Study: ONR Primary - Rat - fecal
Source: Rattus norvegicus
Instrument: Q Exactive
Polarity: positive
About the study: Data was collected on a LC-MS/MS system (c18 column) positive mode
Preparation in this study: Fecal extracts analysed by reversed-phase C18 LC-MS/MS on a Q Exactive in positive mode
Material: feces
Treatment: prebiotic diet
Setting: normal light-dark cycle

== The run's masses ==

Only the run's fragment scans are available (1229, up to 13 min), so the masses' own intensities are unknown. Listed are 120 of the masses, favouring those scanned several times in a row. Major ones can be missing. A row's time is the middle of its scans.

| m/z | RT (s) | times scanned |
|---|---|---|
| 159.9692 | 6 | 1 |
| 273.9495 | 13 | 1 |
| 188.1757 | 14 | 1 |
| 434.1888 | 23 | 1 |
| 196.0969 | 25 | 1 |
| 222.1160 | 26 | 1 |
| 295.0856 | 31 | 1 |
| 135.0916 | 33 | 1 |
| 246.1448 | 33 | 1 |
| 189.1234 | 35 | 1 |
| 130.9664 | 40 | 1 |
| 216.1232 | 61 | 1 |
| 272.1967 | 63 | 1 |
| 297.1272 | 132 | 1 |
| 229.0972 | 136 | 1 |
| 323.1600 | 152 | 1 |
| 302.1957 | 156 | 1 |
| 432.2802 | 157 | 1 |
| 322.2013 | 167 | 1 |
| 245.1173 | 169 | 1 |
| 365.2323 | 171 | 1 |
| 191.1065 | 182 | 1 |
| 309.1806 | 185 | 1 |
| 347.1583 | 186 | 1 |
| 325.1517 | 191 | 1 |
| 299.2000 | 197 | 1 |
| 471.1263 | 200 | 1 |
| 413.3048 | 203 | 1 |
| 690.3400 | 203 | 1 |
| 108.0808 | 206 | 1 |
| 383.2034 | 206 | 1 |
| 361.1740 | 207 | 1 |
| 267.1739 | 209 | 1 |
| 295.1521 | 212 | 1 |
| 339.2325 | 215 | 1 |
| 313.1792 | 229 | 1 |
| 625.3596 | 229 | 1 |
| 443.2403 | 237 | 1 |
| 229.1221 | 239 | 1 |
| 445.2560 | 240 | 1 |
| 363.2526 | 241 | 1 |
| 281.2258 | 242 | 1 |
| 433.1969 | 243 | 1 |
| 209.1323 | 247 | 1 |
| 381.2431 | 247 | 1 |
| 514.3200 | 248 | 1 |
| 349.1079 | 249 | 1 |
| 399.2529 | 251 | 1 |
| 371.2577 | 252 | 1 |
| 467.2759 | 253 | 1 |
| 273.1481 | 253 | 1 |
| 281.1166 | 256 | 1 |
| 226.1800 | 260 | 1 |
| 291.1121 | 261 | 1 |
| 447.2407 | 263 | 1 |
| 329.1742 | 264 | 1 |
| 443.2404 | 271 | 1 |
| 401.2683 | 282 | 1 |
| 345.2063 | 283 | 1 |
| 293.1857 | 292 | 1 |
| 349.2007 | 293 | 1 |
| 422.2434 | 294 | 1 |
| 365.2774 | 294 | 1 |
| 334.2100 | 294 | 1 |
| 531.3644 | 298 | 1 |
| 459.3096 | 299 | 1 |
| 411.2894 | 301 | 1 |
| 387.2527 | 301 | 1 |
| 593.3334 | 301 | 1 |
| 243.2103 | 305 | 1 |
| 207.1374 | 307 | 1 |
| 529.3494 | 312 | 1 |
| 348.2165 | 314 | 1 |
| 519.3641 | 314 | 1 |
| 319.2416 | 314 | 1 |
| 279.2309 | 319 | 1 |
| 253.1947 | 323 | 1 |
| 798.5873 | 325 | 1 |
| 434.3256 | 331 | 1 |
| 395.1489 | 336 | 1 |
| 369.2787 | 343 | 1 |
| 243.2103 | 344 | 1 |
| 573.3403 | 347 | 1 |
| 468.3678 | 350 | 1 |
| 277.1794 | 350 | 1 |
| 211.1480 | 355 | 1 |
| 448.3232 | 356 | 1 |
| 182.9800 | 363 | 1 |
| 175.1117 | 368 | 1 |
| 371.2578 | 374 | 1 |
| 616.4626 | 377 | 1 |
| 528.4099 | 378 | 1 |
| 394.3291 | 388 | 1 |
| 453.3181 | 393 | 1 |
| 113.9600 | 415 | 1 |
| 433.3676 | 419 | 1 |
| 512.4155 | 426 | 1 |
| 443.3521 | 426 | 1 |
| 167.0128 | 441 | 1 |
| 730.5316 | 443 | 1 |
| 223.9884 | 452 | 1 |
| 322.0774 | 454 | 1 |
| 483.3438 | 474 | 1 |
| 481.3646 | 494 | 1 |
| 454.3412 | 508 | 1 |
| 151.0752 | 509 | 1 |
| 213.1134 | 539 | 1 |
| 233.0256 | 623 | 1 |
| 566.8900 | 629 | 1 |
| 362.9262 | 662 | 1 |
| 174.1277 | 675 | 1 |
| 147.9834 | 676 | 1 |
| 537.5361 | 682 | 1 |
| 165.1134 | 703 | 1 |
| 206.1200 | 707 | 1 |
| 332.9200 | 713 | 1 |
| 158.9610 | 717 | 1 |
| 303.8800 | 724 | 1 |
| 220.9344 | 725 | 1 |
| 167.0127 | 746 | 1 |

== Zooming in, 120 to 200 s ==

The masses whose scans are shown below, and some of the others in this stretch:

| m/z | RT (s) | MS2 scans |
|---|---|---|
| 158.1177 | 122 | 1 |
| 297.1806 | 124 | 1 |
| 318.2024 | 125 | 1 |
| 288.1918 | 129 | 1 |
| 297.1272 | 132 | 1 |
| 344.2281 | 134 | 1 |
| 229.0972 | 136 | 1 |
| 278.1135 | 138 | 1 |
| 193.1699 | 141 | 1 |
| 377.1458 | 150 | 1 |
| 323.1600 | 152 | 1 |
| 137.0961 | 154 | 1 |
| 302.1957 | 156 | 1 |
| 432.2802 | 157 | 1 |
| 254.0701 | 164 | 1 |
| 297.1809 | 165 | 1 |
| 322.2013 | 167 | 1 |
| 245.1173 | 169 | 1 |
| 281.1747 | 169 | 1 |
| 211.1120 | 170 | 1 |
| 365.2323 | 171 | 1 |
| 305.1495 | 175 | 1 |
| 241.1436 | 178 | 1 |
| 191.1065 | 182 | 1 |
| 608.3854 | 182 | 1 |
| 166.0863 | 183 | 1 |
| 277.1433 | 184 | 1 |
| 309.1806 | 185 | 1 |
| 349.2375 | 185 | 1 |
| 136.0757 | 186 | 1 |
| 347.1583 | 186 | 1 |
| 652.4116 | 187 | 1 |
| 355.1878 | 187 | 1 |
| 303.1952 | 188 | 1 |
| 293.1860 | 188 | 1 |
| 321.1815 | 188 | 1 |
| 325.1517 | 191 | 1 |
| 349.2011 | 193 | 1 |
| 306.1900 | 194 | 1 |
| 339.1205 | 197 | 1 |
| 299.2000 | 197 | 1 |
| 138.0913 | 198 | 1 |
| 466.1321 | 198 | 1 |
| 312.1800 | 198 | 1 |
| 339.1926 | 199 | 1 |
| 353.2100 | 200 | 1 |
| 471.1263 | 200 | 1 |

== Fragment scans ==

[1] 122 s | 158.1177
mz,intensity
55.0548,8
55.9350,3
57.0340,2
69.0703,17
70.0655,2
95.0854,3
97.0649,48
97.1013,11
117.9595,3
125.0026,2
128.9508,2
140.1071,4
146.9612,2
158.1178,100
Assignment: Composition C8H16NO2+; not identified further. Confidence 1.00.
Assigned peaks:
- 158.1178 precursor
- 140.1071 C8H14NO+ loss of H2O
- 97.1013 C7H13+ loss of CH3NO2
- 97.0649 C6H9O+ loss of C2H7NO
- 95.0854 C7H11+ loss of CH5NO2
- 70.0655 C4H8N+ loss of C4H8O2
- 69.0703 C5H9+ loss of C3H7NO2
- 57.0340 C3H5O+ loss of C5H11NO
- 55.0548 C4H7+ loss of C4H9NO2

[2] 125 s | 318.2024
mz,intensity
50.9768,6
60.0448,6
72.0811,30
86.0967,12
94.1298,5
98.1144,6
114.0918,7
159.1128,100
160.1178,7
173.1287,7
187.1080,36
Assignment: C14H28N3O5+; most likely C14H27N3O5 as [M+H]+. No structure assigned. Confidence 0.98.
Structure candidates for C14H27N3O5 [M+H]+, most likely first:
- Ser-Val-Leu, CC(C)CC(NC(=O)C(NC(=O)C(N)CO)C(C)C)C(=O)O (0.15)
- Ser-Val-Ile, CCC(C)C(NC(=O)C(NC(=O)C(N)CO)C(C)C)C(=O)O (0.12)
- not listed (0.73)
Assigned peaks:
- 187.1080 C8H15N2O3+ loss of C6H13NO2
- 173.1287 C8H17N2O2+ loss of C6H11NO3
- 159.1128 C7H15N2O2+ loss of C7H13NO3
- 114.0918 C6H12NO+
- 86.0967 C5H12N+
- 72.0811 C4H10N+
- 60.0448 C2H6NO+

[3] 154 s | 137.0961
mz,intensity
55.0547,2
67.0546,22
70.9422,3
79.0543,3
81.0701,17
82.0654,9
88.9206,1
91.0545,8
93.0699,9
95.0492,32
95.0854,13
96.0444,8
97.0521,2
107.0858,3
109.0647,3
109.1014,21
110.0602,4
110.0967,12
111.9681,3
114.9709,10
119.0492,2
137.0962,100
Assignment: Composition C9H13O+; not identified further. Confidence 1.00.
Assigned peaks:
- 137.0962 precursor
- 109.1014 C8H13+ loss of CO
- 109.0647 C7H9O+ loss of C2H4
- 107.0858 C8H11+ loss of CH2O
- 95.0854 C7H11+ loss of C2H2O
- 95.0492 C6H7O+ loss of C3H6
- 93.0699 C7H9+ loss of C2H4O
- 91.0545 C7H7+ loss of C2H6O
- 81.0701 C6H9+ loss of C3H4O
- 79.0543 C6H7+ loss of C3H6O
- 67.0546 C5H7+ loss of C4H6O
- 55.0547 C4H7+ loss of C5H6O

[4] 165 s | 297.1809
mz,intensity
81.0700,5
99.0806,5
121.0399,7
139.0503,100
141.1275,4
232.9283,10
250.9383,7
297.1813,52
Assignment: Best ion formula, uncertain: C15H25N2O4+. This ion alone may not settle the call. Confidence 0.55.
Assigned peaks:
- 297.1813 precursor
- 141.1275 C9H17O+ loss of C6H8N2O3
- 139.0503 C6H7N2O2+ loss of C9H18O2
- 121.0399 C6H5N2O+ loss of C9H20O3
- 99.0806 C6H11O+ loss of C9H14N2O3
- 81.0700 C6H9+

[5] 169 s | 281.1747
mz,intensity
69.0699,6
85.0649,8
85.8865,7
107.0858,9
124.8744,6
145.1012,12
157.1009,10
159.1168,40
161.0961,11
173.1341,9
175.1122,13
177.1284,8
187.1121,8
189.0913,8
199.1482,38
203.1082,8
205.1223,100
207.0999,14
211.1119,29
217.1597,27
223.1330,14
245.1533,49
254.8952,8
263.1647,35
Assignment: C16H25O4+; most likely C16H24O4 as [M+H]+. No structure assigned. Confidence 0.72.
Structure candidates for C16H24O4 [M+H]+, most likely first:
- CC1CCCC=CC2CC(O)CC2C(O)C=CC(=O)O1 (0.11)
- CC1CCC2C(C)C(=O)OC34CC23C1CCC(C)(O)O4 (0.11)
- not listed (0.78)
Assigned peaks:
- 263.1647 C16H23O3+ loss of H2O
- 245.1533 C16H21O2+ loss of 2 H2O
- 223.1330 C13H19O3+ loss of C3H6O
- 217.1597 C15H21O+ loss of CH2O2 + H2O
- 211.1119 C15H15O+
- 205.1223 C13H17O2+ loss of C3H8O2
- 199.1482 C15H19+
- 187.1121 C13H15O+
- 177.1284 C12H17O+ loss of C4H8O3
- 175.1122 C12H15O+ loss of C4H10O3
- 161.0961 C11H13O+ loss of C5H12O3
- 159.1168 C12H15+ loss of C4H10O4
- 145.1012 C11H13+ loss of C5H12O4
- 107.0858 C8H11+ loss of C8H14O4
- 85.0649 C5H9O+ loss of C11H16O3
- 69.0699 C5H9+

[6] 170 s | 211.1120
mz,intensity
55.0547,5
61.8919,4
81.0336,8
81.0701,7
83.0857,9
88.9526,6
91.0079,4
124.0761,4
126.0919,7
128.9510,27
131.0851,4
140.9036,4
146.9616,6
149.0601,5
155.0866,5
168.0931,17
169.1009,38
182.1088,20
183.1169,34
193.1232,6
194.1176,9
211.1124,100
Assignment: Composition C15H15O+; not identified further. Confidence 0.95.
Assigned peaks:
- 211.1124 precursor
- 183.1169 C14H15+ loss of CO
- 182.1088 C14H14+•
- 169.1009 C13H13+ loss of C2H2O
- 168.0931 C13H12+•
- 155.0866 C12H11+ loss of C3H4O
- 131.0851 C10H11+ loss of C5H4O
- 81.0701 C6H9+ loss of C9H6O
- 81.0336 C5H5O+ loss of C10H10
- 55.0547 C4H7+ loss of C11H8O

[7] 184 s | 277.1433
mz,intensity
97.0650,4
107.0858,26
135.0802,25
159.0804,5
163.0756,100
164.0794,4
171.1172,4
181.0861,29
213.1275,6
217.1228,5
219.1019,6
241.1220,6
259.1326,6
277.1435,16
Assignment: Composition C16H21O4+; not identified further. Confidence 1.00.
Assigned peaks:
- 277.1435 precursor
- 259.1326 C16H19O3+ loss of H2O
- 241.1220 C16H17O2+ loss of 2 H2O
- 219.1019 C13H15O3+ loss of C3H6O
- 217.1228 C14H17O2+ loss of C2H4O2
- 213.1275 C15H17O+ loss of CH2O2 + H2O
- 181.0861 C10H13O3+ loss of C6H8O
- 171.1172 C13H15+ loss of C3H6O4
- 163.0756 C10H11O2+ loss of C6H10O2
- 159.0804 C11H11O+ loss of C5H10O3
- 135.0802 C9H11O+ loss of C7H10O3
- 107.0858 C8H11+ loss of C8H10O4
- 97.0650 C6H9O+ loss of C10H12O3

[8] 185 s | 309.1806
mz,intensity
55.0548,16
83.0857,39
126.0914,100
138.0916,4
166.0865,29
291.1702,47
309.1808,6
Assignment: Best ion formula, uncertain: C16H25N2O4+. This ion alone may not settle the call. Confidence 0.60.
Assigned peaks:
- 309.1808 precursor
- 291.1702 C16H23N2O3+ loss of H2O
- 166.0865 C9H12NO2+ loss of C7H13NO2
- 138.0916 C8H12NO+ loss of C8H13NO3
- 126.0914 C7H12NO+ loss of C9H13NO3
- 83.0857 C6H11+
- 55.0548 C4H7+

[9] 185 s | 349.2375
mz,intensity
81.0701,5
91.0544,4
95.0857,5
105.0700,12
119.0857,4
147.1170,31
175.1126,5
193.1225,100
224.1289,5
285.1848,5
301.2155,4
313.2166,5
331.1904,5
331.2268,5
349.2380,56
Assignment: Best ion formula, uncertain: C21H33O4+. Confidence 0.83.
Assigned peaks:
- 349.2380 precursor
- 331.2268 C21H31O3+ loss of H2O
- 313.2166 C21H29O2+ loss of 2 H2O
- 301.2155 C20H29O2+ loss of CH4O2
- 285.1848 C19H25O2+
- 193.1225 C12H17O2+ loss of C9H16O2
- 175.1126 C12H15O+ loss of C9H18O3
- 147.1170 C11H15+
- 119.0857 C9H11+
- 105.0700 C8H9+
- 95.0857 C7H11+
- 91.0544 C7H7+
- 81.0701 C6H9+

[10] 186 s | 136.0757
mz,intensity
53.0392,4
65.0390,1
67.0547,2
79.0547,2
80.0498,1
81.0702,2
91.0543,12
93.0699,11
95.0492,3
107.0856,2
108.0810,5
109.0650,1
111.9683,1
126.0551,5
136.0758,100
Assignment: Composition C8H10NO+; not identified further. Confidence 1.00.
Assigned peaks:
- 136.0758 precursor
- 109.0650 C7H9O+ loss of HCN
- 108.0810 C7H10N+ loss of CO
- 95.0492 C6H7O+ loss of C2H3N
- 93.0699 C7H9+ loss of HNCO
- 91.0543 C7H7+ loss of CH3NO
- 81.0702 C6H9+ loss of C2HNO
- 80.0498 C5H6N+ loss of C3H4O
- 79.0547 C6H7+ loss of C2H3NO
- 67.0547 C5H7+ loss of C3H3NO
- 65.0390 C5H5+ loss of C3H5NO
- 53.0392 C4H5+ loss of C4H5NO

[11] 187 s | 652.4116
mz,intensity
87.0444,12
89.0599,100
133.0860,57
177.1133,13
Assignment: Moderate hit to HO-PEG14-OH, O(CCOCCOCCOCCOCCOCCO)CCOCCOCCOCCOCCOCCOCCOCCO; C28H58O15 as [M+NH4]+. The formula is firmer than the structure.
Assigned peaks:
- 133.0860 C6H13O3+
- 89.0599 C4H9O2+
- 87.0444 C4H7O2+

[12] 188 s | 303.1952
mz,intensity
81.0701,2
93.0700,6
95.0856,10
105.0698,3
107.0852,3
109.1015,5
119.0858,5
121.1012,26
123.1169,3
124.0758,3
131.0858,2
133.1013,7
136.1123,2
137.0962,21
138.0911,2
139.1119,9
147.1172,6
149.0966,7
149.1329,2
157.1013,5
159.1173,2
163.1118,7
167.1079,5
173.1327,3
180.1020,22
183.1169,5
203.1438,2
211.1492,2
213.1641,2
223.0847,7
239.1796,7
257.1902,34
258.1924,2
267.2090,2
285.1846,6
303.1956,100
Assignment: Composition C19H27O3+; not identified further. Confidence 0.99.
Structure candidates for C19H26O3 [M+H]+, most likely first:
- CC12CCCC3(OC1=O)C2CCC12CC(=O)C(CCC13C)C2 (0.10)
- CC1(C(=O)O)CCCC2(C)C3=CCC4CC3(CCC12)CC4=O (0.10)
- Allethrin, C=CCC1=C(C)C(OC(=O)C2C(C=C(C)C)C2(C)C)CC1=O (0.07)
- CC12CCCC3(COC1=O)C1CCC4CC1(CCC23)CC4=O (0.04)
- not listed (0.69)
Assigned peaks:
- 303.1956 precursor
- 285.1846 C19H25O2+ loss of H2O
- 257.1902 C18H25O+ loss of CH2O2
- 239.1796 C18H23+ loss of CH2O2 + H2O
- 213.1641 C16H21+ loss of C3H6O3
- 211.1492 C16H19+ loss of C3H8O3
- 203.1438 C14H19O+ loss of C5H8O2
- 183.1169 C14H15+ loss of C5H12O3
- 173.1327 C13H17+ loss of C6H10O3
- 163.1118 C11H15O+ loss of C8H12O2
- 159.1173 C12H15+ loss of C7H12O3
- 157.1013 C12H13+ loss of C7H14O3
- 149.1329 C11H17+ loss of C8H10O3
- 149.0966 C10H13O+ loss of C9H14O2
- 147.1172 C11H15+ loss of C8H12O3
- 139.1119 C9H15O+ loss of C10H12O2
- 137.0962 C9H13O+ loss of C10H14O2
- 133.1013 C10H13+ loss of C9H14O3
- 131.0858 C10H11+ loss of C9H16O3
- 123.1169 C9H15+ loss of C10H12O3
- 121.1012 C9H13+ loss of C10H14O3
- 119.0858 C9H11+ loss of C10H16O3
- 109.1015 C8H13+ loss of C11H14O3
- 107.0852 C8H11+ loss of C11H16O3
- 105.0698 C8H9+ loss of C11H18O3
- 95.0856 C7H11+
- 93.0700 C7H9+
- 81.0701 C6H9+

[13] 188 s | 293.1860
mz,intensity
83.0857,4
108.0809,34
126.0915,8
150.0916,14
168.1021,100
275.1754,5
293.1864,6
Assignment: Composition C16H25N2O3+; not identified further. Confidence 0.98.
Assigned peaks:
- 293.1864 precursor
- 275.1754 C16H23N2O2+ loss of H2O
- 168.1021 C9H14NO2+ loss of C7H11NO
- 150.0916 C9H12NO+ loss of C7H13NO2
- 126.0915 C7H12NO+ loss of C9H13NO2
- 108.0809 C7H10N+ loss of C9H15NO3
- 83.0857 C6H11+

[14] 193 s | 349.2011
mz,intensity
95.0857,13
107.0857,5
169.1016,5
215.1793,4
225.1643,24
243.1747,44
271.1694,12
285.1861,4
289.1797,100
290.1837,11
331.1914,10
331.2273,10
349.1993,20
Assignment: Composition C20H29O5+; not identified further. Confidence 1.00.
Assigned peaks:
- 349.1993 precursor
- 331.1914 C20H27O4+ loss of H2O
- 289.1797 C18H25O3+ loss of C2H4O2
- 285.1861 C19H25O2+ loss of CH2O2 + H2O
- 271.1694 C18H23O2+ loss of C2H6O3
- 243.1747 C17H23O+ loss of C3H6O4
- 225.1643 C17H21+ loss of C3H8O5
- 215.1793 C16H23+ loss of C4H6O5
- 169.1016 C13H13+ loss of C7H16O5
- 107.0857 C8H11+
- 95.0857 C7H11+

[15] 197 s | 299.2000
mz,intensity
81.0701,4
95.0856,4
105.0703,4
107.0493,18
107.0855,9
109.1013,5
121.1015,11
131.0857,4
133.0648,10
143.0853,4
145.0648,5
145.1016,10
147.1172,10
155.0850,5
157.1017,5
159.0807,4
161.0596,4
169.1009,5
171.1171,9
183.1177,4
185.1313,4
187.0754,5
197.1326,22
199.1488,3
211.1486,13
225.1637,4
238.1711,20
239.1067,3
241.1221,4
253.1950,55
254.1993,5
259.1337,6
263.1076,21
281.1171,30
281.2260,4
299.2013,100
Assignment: Best ion formula, uncertain: C20H27O2+. Confidence 0.50.
Assigned peaks:
- 299.2013 precursor
- 253.1950 C19H25+ loss of CH2O2
- 241.1221 C16H17O2+ loss of C4H10
- 238.1711 C18H22+•
- 225.1637 C17H21+ loss of C3H6O2
- 211.1486 C16H19+ loss of C4H8O2
- 199.1488 C15H19+ loss of C5H8O2
- 197.1326 C15H17+ loss of C5H10O2
- 187.0754 C12H11O2+ loss of C8H16
- 183.1177 C14H15+ loss of C6H12O2
- 171.1171 C13H15+ loss of C7H12O2
- 169.1009 C13H13+ loss of C7H14O2
- 161.0596 C10H9O2+ loss of C10H18
- 159.0807 C11H11O+ loss of C9H16O
- 157.1017 C12H13+ loss of C8H14O2
- 155.0850 C12H11+ loss of C8H16O2
- 147.1172 C11H15+ loss of C9H12O2
- 145.1016 C11H13+ loss of C9H14O2
- 145.0648 C10H9O+ loss of C10H18O
- 143.0853 C11H11+ loss of C9H16O2
- 133.0648 C9H9O+ loss of C11H18O
- 131.0857 C10H11+ loss of C10H16O2
- 121.1015 C9H13+ loss of C11H14O2
- 109.1013 C8H13+ loss of C12H14O2
- 107.0855 C8H11+ loss of C12H16O2
- 107.0493 C7H7O+ loss of C13H20O
- 105.0703 C8H9+ loss of C12H18O2
- 95.0856 C7H11+
- 81.0701 C6H9+

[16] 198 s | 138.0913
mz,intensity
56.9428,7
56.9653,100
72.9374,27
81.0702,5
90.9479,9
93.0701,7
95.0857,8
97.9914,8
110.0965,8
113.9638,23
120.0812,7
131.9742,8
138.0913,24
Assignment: Composition C8H12NO+; not identified further. Some main peaks are unassigned, so the spectrum may be mixed.

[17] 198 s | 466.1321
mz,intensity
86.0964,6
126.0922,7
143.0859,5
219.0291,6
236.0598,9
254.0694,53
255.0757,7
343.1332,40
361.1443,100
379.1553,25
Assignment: Ranked ion formulas (unconfirmed): C25H24NO6S+ 0.76. If right, neutral C25H23NO6S, [M+H]+. Under C25H24NO6S+: assigned ions: 379.1553 C23H23O5+, 361.1443 C23H21O4+, 343.1332 C23H19O3+, 236.0598 C8H14NO5S+, 219.0291 C11H7O5+, 143.0859 C11H11+, 126.0922 C7H12NO+, 86.0964 C5H12N+.

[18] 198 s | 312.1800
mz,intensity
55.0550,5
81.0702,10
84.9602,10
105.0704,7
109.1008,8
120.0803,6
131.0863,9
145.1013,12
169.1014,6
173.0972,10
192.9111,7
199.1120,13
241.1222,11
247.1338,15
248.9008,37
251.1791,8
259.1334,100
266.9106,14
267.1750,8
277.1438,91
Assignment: C16H26NO5+; most likely C16H22O5 as [M+NH4]+. No structure assigned. Confidence 0.92.
Assigned peaks:
- 277.1438 C16H21O4+ loss of H2O + NH3
- 259.1334 C16H19O3+ loss of 2 H2O + NH3
- 247.1338 C15H19O3+
- 241.1222 C16H17O2+
- 199.1120 C14H15O+
- 169.1014 C13H13+
- 145.1013 C11H13+ loss of C5H13NO5
- 131.0863 C10H11+ loss of C6H15NO5
- 109.1008 C8H13+
- 105.0704 C8H9+
- 81.0702 C6H9+
- 55.0550 C4H7+

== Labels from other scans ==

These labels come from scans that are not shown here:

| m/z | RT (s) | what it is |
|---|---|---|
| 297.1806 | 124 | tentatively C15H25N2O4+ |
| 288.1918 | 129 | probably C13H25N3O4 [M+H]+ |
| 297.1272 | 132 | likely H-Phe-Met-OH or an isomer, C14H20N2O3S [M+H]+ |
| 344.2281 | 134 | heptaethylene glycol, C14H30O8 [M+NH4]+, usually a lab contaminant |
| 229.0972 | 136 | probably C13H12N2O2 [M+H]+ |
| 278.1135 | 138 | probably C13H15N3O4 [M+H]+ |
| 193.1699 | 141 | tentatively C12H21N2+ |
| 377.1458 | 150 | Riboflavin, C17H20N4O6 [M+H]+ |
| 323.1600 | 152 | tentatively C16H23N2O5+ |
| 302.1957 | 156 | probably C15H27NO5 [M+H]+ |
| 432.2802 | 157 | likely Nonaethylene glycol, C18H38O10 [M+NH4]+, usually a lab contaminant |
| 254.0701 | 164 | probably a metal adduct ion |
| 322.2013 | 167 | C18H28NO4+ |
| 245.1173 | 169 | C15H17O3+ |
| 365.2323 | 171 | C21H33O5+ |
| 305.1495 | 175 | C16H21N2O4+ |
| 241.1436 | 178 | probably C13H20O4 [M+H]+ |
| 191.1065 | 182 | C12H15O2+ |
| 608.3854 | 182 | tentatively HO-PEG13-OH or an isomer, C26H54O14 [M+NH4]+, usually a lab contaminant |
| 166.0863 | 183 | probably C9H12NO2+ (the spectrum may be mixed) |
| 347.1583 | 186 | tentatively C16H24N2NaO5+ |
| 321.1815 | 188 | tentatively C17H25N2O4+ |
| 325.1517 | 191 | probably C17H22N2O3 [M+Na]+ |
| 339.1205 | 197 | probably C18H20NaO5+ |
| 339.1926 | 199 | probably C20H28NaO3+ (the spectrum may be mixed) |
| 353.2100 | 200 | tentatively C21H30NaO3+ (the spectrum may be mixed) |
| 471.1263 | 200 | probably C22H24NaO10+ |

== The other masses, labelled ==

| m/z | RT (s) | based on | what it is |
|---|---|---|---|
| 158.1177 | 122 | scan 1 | C8H16NO2+ |
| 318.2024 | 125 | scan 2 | probably C14H27N3O5 [M+H]+ |
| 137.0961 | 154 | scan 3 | C9H13O+ |
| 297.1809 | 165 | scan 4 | tentatively C15H25N2O4+ |
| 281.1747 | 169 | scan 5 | probably C16H24O4 [M+H]+ |
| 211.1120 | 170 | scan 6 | C15H15O+ |
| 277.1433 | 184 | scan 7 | C16H21O4+ |
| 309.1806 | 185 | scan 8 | tentatively C16H25N2O4+ |
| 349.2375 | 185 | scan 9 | tentatively C21H33O4+ |
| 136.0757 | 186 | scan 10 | C8H10NO+ |
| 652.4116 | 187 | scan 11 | tentatively HO-PEG14-OH or an isomer, C28H58O15 [M+NH4]+, usually a lab contaminant |
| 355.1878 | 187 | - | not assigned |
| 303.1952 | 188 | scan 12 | C19H27O3+ |
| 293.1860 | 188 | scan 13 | C16H25N2O3+ |
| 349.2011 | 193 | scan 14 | C20H29O5+ |
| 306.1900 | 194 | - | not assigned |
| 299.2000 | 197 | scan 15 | tentatively C20H27O2+ |
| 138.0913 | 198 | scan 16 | probably C8H12NO+ (the spectrum may be mixed) |
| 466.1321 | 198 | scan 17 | not assigned |
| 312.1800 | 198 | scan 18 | probably C16H22O5 [M+NH4]+ |